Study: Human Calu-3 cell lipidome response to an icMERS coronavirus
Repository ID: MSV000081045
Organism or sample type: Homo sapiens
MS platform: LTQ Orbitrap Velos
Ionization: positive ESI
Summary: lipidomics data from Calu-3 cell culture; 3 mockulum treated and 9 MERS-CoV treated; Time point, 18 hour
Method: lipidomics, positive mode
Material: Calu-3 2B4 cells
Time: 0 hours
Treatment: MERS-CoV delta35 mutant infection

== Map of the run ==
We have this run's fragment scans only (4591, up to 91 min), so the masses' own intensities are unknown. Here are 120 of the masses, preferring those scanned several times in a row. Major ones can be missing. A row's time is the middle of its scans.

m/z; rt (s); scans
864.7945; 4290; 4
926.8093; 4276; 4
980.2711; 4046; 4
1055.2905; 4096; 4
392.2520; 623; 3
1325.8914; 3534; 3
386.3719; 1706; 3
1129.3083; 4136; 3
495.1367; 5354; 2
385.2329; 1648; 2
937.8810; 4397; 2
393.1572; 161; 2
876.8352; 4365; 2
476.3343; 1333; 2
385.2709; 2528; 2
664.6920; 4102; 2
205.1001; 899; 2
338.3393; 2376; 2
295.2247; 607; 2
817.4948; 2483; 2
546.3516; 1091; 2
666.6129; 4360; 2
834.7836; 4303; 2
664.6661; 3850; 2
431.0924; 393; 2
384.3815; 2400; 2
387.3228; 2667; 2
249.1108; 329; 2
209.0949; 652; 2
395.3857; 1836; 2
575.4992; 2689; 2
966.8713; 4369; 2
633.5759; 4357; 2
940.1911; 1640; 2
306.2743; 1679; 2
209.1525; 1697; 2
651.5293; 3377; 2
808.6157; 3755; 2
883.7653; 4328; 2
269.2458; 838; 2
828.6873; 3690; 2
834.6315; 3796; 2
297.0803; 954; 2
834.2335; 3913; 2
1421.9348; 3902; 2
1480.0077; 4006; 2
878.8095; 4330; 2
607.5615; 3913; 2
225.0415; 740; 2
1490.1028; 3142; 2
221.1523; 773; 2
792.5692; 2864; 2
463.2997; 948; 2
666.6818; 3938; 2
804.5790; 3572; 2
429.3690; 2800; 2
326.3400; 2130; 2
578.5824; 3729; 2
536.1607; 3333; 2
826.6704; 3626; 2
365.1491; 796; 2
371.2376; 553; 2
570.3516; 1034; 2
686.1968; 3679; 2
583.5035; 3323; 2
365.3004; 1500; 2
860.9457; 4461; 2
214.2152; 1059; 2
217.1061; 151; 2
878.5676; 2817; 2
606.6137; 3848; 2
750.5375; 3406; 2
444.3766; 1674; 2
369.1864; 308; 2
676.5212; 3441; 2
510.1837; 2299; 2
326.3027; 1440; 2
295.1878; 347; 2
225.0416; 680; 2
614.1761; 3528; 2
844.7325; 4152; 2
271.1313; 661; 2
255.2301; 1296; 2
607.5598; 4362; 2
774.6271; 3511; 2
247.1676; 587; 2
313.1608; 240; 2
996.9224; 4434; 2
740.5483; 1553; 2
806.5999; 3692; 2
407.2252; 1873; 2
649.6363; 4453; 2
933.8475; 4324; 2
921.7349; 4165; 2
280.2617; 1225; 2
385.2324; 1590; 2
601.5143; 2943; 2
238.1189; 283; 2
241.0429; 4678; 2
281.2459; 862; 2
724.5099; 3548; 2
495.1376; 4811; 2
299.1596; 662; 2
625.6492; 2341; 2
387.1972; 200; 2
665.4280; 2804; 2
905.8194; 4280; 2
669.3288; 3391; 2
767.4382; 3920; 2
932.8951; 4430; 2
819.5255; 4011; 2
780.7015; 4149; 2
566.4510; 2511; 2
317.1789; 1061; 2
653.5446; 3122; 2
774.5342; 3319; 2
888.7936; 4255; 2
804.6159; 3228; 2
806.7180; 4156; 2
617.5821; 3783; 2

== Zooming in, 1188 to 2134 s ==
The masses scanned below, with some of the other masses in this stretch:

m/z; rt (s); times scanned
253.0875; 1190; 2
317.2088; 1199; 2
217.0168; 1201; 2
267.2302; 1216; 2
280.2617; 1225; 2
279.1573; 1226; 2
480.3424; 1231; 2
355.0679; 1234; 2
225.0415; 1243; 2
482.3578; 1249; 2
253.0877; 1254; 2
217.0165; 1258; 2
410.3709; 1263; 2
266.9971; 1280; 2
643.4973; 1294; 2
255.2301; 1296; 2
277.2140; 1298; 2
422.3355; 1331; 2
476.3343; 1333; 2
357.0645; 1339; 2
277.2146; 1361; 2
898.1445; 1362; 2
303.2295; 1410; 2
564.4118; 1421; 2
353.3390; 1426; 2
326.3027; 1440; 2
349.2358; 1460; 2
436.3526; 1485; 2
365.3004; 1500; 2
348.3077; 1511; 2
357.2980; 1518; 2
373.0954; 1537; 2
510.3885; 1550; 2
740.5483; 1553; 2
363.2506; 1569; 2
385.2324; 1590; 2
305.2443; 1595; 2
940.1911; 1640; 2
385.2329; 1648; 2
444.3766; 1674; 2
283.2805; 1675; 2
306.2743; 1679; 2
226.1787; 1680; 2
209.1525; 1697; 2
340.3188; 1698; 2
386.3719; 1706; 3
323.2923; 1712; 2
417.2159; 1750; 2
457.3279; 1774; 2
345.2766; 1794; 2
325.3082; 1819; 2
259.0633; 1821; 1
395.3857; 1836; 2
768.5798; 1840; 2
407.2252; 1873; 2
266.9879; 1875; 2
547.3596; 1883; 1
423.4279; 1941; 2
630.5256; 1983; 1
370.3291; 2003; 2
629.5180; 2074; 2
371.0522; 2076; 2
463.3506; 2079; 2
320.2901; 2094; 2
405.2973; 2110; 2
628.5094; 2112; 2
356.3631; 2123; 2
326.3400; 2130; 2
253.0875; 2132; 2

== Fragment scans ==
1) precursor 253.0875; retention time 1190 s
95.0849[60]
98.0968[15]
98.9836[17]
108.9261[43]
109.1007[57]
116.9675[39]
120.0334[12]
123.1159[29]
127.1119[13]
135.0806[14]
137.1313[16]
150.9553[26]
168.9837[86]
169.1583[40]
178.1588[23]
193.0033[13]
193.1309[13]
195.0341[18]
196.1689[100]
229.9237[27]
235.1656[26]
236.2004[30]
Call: Low-mass fragments fit 135.0806 C9H11O+, 127.1119 C8H15O+, 123.1159 C9H15+, 109.1007 C8H13+, 98.0968 C6H12N+, 95.0849 C7H11+. No formula scored well. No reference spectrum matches.

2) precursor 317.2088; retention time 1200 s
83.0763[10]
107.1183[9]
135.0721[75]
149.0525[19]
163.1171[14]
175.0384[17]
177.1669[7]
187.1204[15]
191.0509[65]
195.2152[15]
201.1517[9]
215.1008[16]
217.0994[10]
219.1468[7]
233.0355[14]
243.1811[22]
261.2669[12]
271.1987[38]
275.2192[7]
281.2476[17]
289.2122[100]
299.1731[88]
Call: Tentative composition C20H29O3+. Some main peaks are unassigned, so the spectrum may be mixed.

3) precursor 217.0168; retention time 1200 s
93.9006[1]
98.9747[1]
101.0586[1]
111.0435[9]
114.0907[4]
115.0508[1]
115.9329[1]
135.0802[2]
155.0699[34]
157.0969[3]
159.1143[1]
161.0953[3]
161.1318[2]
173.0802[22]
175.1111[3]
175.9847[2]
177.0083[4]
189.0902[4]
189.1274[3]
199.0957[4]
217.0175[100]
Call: Low-mass fragments fit 111.0435 C6H7O2+. No formula scored well. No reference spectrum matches.

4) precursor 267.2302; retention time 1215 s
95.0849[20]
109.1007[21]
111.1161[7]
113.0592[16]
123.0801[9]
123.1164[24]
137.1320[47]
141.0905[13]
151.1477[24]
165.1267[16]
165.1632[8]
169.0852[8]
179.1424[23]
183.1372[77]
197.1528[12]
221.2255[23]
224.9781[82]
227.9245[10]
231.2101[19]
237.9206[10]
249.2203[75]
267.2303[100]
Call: C17H31O2+; most likely C17H30O2 as [M+H]+. No structure assigned. Estimated probability 0.74.
Ranked candidates for C17H30O2 [M+H]+: 4-dodecyl-2-methyl-2H-furan-5-one, CCCCCCCCCCCCC1=CC(C)OC1=O (22%); Capensifuranone, CCCC(C)CC(C)CC(C)C1OC(=O)C(C)=C1C (7%); 2-heptyl-4-hexyl-2H-furan-5-one, CCCCCCCC1C=C(CCCCCC)C(=O)O1 (6%); other (65%)
Peak assignments: m/z 95.0849 C7H11+; m/z 109.1007 C8H13+; m/z 111.1161 C8H15+; m/z 113.0592 C6H9O2+; m/z 123.0801 C8H11O+; m/z 123.1164 C9H15+; m/z 137.1320 C10H17+; m/z 141.0905 C8H13O2+; m/z 151.1477 C11H19+; m/z 165.1267 C11H17O+; m/z 165.1632 C12H21+; m/z 179.1424 C12H19O+ loss of C5H12O; m/z 183.1372 C11H19O2+ loss of C6H12; m/z 197.1528 C12H21O2+ loss of C5H10; m/z 221.2255 C16H29+ loss of CH2O2; m/z 231.2101 C17H27+ loss of 2 H2O; m/z 249.2203 C17H29O+ loss of H2O; m/z 267.2303 C17H31O2+ (precursor)

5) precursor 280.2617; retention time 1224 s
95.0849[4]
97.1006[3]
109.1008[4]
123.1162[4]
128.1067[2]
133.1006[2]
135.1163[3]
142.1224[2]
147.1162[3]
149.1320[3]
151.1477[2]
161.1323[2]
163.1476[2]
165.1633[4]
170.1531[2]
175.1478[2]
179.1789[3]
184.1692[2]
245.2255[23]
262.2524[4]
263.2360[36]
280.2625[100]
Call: C18H34NO+; most likely C18H33NO as [M+H]+. No structure assigned. Estimated probability 0.87.
Peak assignments: m/z 95.0849 C7H11+; m/z 97.1006 C7H13+; m/z 109.1008 C8H13+; m/z 123.1162 C9H15+; m/z 128.1067 C7H14NO+; m/z 133.1006 C10H13+; m/z 135.1163 C10H15+; m/z 142.1224 C8H16NO+; m/z 147.1162 C11H15+; m/z 149.1320 C11H17+; m/z 151.1477 C11H19+; m/z 163.1476 C12H19+; m/z 165.1633 C12H21+; m/z 170.1531 C10H20NO+; m/z 179.1789 C13H23+; m/z 184.1692 C11H22NO+ loss of C7H12; m/z 245.2255 C18H29+ loss of H2O + NH3; m/z 262.2524 C18H32N+ loss of H2O; m/z 263.2360 C18H31O+ loss of NH3; m/z 280.2625 C18H34NO+ (precursor)

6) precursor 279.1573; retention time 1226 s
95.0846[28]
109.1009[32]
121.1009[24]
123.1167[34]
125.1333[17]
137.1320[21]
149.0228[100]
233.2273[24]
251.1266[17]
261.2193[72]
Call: C16H23O4+; most likely C16H22O4 as [M+H]+. No structure assigned. Estimated probability 0.94. Likely class: Benzene and substituted derivatives.
Peak assignments: m/z 95.0846 C7H11+; m/z 109.1009 C8H13+; m/z 121.1009 C9H13+; m/z 123.1167 C9H15+; m/z 137.1320 C10H17+; m/z 149.0228 C8H5O3+; m/z 251.1266 C14H19O4+ loss of C2H4

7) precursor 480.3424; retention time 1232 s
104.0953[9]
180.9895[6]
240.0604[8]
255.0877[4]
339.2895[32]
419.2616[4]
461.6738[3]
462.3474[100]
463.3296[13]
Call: Composition C24H51NO6P+; not identified further. This scan alone may not settle the call. Some main peaks are unassigned, so the spectrum may be mixed.

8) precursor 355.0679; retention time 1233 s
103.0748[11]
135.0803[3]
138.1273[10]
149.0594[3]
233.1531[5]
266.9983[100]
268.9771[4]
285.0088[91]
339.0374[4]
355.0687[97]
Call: Reads as siloxane background ion. Estimated probability 0.95.

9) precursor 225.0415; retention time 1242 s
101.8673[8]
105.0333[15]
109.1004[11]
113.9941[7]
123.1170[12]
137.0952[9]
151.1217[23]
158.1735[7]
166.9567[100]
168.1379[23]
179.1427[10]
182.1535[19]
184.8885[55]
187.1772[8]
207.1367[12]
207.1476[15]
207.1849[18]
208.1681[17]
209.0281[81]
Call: No formula scored well. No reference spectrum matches.

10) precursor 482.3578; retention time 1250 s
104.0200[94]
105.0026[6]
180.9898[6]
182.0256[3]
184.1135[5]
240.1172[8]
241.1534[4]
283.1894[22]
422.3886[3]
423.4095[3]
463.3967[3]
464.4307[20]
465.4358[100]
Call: Composition C24H53NO6P+; not identified further. This scan alone may not settle the call.

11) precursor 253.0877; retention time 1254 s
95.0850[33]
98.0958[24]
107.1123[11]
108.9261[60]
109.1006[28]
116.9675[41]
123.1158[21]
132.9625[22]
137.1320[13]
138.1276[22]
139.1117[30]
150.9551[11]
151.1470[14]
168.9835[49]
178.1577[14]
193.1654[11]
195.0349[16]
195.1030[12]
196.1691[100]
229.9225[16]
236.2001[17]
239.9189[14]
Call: Low-mass fragments fit 139.1117 C9H15O+, 123.1158 C9H15+, 109.1006 C8H13+, 95.0850 C7H11+. No formula scored well. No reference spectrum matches.

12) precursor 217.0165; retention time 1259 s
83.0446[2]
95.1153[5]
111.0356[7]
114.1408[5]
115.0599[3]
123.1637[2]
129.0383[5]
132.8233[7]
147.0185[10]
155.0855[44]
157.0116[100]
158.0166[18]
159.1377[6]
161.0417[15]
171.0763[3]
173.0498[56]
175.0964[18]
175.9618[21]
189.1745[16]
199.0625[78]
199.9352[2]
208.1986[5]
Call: No formula scored well. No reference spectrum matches.

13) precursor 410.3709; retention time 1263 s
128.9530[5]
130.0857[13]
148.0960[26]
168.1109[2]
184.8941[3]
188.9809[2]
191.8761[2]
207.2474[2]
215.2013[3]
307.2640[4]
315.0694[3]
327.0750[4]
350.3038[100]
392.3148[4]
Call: Low-mass fragments fit 148.0960 C6H14NO3+, 130.0857 C6H12NO2+. No formula scored well. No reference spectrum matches.

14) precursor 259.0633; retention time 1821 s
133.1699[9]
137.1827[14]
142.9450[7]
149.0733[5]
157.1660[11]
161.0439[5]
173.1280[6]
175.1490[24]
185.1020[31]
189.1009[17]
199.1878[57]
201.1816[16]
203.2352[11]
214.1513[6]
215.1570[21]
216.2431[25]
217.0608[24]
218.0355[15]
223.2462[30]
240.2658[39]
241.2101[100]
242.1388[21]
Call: Low-mass fragments fit 161.0439 C6H9O5+. No formula scored well. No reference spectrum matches.

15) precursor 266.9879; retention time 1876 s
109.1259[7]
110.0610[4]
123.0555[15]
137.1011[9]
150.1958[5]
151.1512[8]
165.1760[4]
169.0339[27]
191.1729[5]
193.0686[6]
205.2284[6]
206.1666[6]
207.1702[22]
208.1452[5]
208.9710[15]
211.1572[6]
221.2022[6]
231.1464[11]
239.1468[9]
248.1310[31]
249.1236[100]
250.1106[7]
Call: Reads as inorganic or metal-containing ion. This scan alone may not settle the call. Estimated probability 0.78.

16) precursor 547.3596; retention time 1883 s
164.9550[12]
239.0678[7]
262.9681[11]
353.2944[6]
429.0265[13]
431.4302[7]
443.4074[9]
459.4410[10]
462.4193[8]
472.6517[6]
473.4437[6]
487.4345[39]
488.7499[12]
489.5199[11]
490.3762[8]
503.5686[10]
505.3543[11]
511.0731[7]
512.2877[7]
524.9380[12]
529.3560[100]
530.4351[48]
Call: Tentative composition C32H51O7+.

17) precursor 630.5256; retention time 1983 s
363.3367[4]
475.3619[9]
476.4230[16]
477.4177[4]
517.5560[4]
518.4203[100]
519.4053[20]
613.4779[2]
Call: Reads as inorganic or metal-containing ion. This scan alone may not settle the call. Estimated probability 0.78.

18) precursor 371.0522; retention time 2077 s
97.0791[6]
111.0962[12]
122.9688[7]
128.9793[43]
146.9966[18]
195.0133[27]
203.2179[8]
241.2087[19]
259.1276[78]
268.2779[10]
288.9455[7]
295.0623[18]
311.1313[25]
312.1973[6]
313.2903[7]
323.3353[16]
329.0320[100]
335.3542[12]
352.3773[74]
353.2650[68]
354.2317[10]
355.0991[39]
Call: Reads as metal adduct ion. This scan alone may not settle the call. Estimated probability 0.76.

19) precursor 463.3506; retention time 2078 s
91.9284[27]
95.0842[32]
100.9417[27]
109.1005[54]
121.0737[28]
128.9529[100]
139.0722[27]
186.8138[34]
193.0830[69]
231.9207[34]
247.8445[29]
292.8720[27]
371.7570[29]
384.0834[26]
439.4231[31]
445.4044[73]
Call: Tentative composition C27H47N2O4+. This scan alone may not settle the call.

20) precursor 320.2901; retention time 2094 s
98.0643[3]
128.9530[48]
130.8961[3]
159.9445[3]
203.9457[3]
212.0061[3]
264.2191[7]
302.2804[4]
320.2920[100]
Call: Tentative composition C19H39NNaO+. This ion alone may not settle the call.

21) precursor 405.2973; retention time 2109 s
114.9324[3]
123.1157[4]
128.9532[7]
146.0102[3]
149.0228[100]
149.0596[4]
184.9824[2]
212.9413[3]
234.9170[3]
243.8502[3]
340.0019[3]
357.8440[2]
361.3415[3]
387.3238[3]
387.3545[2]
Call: Tentative composition C25H41O4+. Estimated probability 0.73. Likely class: Benzene and substituted derivatives. This scan alone may not settle the call.
Peak assignments: m/z 149.0228 C8H5O3+; m/z 149.0596 C9H9O2+

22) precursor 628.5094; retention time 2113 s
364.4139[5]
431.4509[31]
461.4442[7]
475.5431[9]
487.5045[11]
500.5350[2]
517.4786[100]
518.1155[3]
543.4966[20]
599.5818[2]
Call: Reads as inorganic or metal-containing ion. This scan alone may not settle the call. Estimated probability 0.78.

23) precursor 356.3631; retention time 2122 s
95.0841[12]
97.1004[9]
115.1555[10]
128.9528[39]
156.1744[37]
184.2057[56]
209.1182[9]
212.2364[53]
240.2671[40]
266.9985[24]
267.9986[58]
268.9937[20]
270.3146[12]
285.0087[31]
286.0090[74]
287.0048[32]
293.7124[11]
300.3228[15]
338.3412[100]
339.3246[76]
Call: Low-mass fragments fit 156.1744 C10H22N+, 97.1004 C7H13+. No formula scored well. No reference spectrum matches.

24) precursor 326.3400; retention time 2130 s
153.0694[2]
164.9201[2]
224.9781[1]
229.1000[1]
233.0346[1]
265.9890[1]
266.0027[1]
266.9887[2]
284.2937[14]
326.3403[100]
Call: Tentative composition C21H44NO+. Estimated probability 0.81.
Ranked candidates for C21H43NO [M+H]+: N-propan-2-yloctadecanamide, CCCCCCCCCCCCCCCCCC(=O)NC(C)C (11%); 16-methyl-N-propan-2-ylheptadecanamide, CC(C)CCCCCCCCCCCCCCC(=O)NC(C)C (4%); other (85%)
Peak assignments: m/z 284.2937 C18H38NO+ loss of C3H6; m/z 326.3403 C21H44NO+ (precursor)

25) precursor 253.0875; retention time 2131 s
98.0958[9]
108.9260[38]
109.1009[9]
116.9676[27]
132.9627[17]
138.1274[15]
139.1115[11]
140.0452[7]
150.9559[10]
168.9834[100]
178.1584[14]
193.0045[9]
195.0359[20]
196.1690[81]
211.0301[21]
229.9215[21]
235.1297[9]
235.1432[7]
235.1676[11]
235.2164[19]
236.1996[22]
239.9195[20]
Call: Low-mass fragments fit 139.1115 C9H15O+, 109.1009 C8H13+. No formula scored well. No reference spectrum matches.

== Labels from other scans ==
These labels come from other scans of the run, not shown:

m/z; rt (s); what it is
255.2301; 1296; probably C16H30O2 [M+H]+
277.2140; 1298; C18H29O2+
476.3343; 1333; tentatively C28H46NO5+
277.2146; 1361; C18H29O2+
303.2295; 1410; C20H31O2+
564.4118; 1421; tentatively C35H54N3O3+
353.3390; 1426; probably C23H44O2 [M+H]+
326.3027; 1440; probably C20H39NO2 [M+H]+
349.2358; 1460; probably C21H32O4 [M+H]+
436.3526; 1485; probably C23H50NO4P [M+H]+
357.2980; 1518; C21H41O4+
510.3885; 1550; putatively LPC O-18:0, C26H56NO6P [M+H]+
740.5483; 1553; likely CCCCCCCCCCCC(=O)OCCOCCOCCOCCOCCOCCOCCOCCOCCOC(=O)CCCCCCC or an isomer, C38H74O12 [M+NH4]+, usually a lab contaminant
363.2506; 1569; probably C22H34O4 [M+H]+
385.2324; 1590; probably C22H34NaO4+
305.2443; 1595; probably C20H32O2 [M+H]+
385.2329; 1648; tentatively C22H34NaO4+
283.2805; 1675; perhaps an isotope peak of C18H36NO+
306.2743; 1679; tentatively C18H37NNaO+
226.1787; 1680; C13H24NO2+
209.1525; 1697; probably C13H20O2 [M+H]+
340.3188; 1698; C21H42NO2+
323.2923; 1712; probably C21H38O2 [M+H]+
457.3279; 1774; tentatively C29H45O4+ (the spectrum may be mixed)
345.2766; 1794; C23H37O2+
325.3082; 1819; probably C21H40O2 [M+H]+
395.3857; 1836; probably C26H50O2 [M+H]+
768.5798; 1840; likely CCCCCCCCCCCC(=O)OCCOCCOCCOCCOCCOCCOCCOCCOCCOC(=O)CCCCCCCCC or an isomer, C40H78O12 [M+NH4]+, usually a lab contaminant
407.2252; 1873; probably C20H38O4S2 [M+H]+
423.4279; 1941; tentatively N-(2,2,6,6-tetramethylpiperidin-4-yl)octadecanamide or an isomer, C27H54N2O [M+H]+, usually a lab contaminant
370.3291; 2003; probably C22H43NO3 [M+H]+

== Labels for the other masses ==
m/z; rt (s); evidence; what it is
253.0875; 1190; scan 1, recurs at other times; unknown (perhaps background, or a peak's tail)
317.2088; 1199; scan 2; tentatively C20H29O3+ (the spectrum may be mixed)
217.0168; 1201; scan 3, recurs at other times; unknown (perhaps background, or a peak's tail)
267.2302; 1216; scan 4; probably C17H30O2 [M+H]+
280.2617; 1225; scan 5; probably C18H33NO [M+H]+
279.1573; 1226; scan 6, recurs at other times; probably C16H22O4 [M+H]+ (perhaps background, or a peak's tail)
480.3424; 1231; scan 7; probably C24H51NO6P+ (the spectrum may be mixed)
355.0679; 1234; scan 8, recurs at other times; probably a siloxane background ion (perhaps background, or a peak's tail)
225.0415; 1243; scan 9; unknown
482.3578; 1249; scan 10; probably C24H53NO6P+
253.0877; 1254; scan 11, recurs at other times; unknown (perhaps background, or a peak's tail)
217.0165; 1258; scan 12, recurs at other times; unknown (perhaps background, or a peak's tail)
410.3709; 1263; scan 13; unknown
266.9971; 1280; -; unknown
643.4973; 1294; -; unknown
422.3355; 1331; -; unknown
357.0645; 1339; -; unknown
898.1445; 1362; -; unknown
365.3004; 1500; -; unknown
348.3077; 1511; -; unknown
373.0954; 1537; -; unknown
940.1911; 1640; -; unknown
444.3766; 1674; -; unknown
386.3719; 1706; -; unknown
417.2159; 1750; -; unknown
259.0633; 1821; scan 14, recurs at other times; unknown (perhaps background, or a peak's tail)
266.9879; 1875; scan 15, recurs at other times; probably an inorganic or metal-containing ion (perhaps background, or a peak's tail)
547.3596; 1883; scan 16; tentatively C32H51O7+
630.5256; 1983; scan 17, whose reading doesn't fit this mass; unknown
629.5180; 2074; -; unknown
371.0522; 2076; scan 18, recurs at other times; probably a metal adduct ion (perhaps background, or a peak's tail)
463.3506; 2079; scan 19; tentatively C27H47N2O4+
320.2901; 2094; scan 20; tentatively C19H39NNaO+
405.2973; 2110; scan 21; tentatively C25H41O4+
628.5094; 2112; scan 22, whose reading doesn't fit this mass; unknown
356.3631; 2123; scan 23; unknown
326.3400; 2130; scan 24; tentatively C21H44NO+
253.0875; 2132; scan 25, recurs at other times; unknown (perhaps background, or a peak's tail)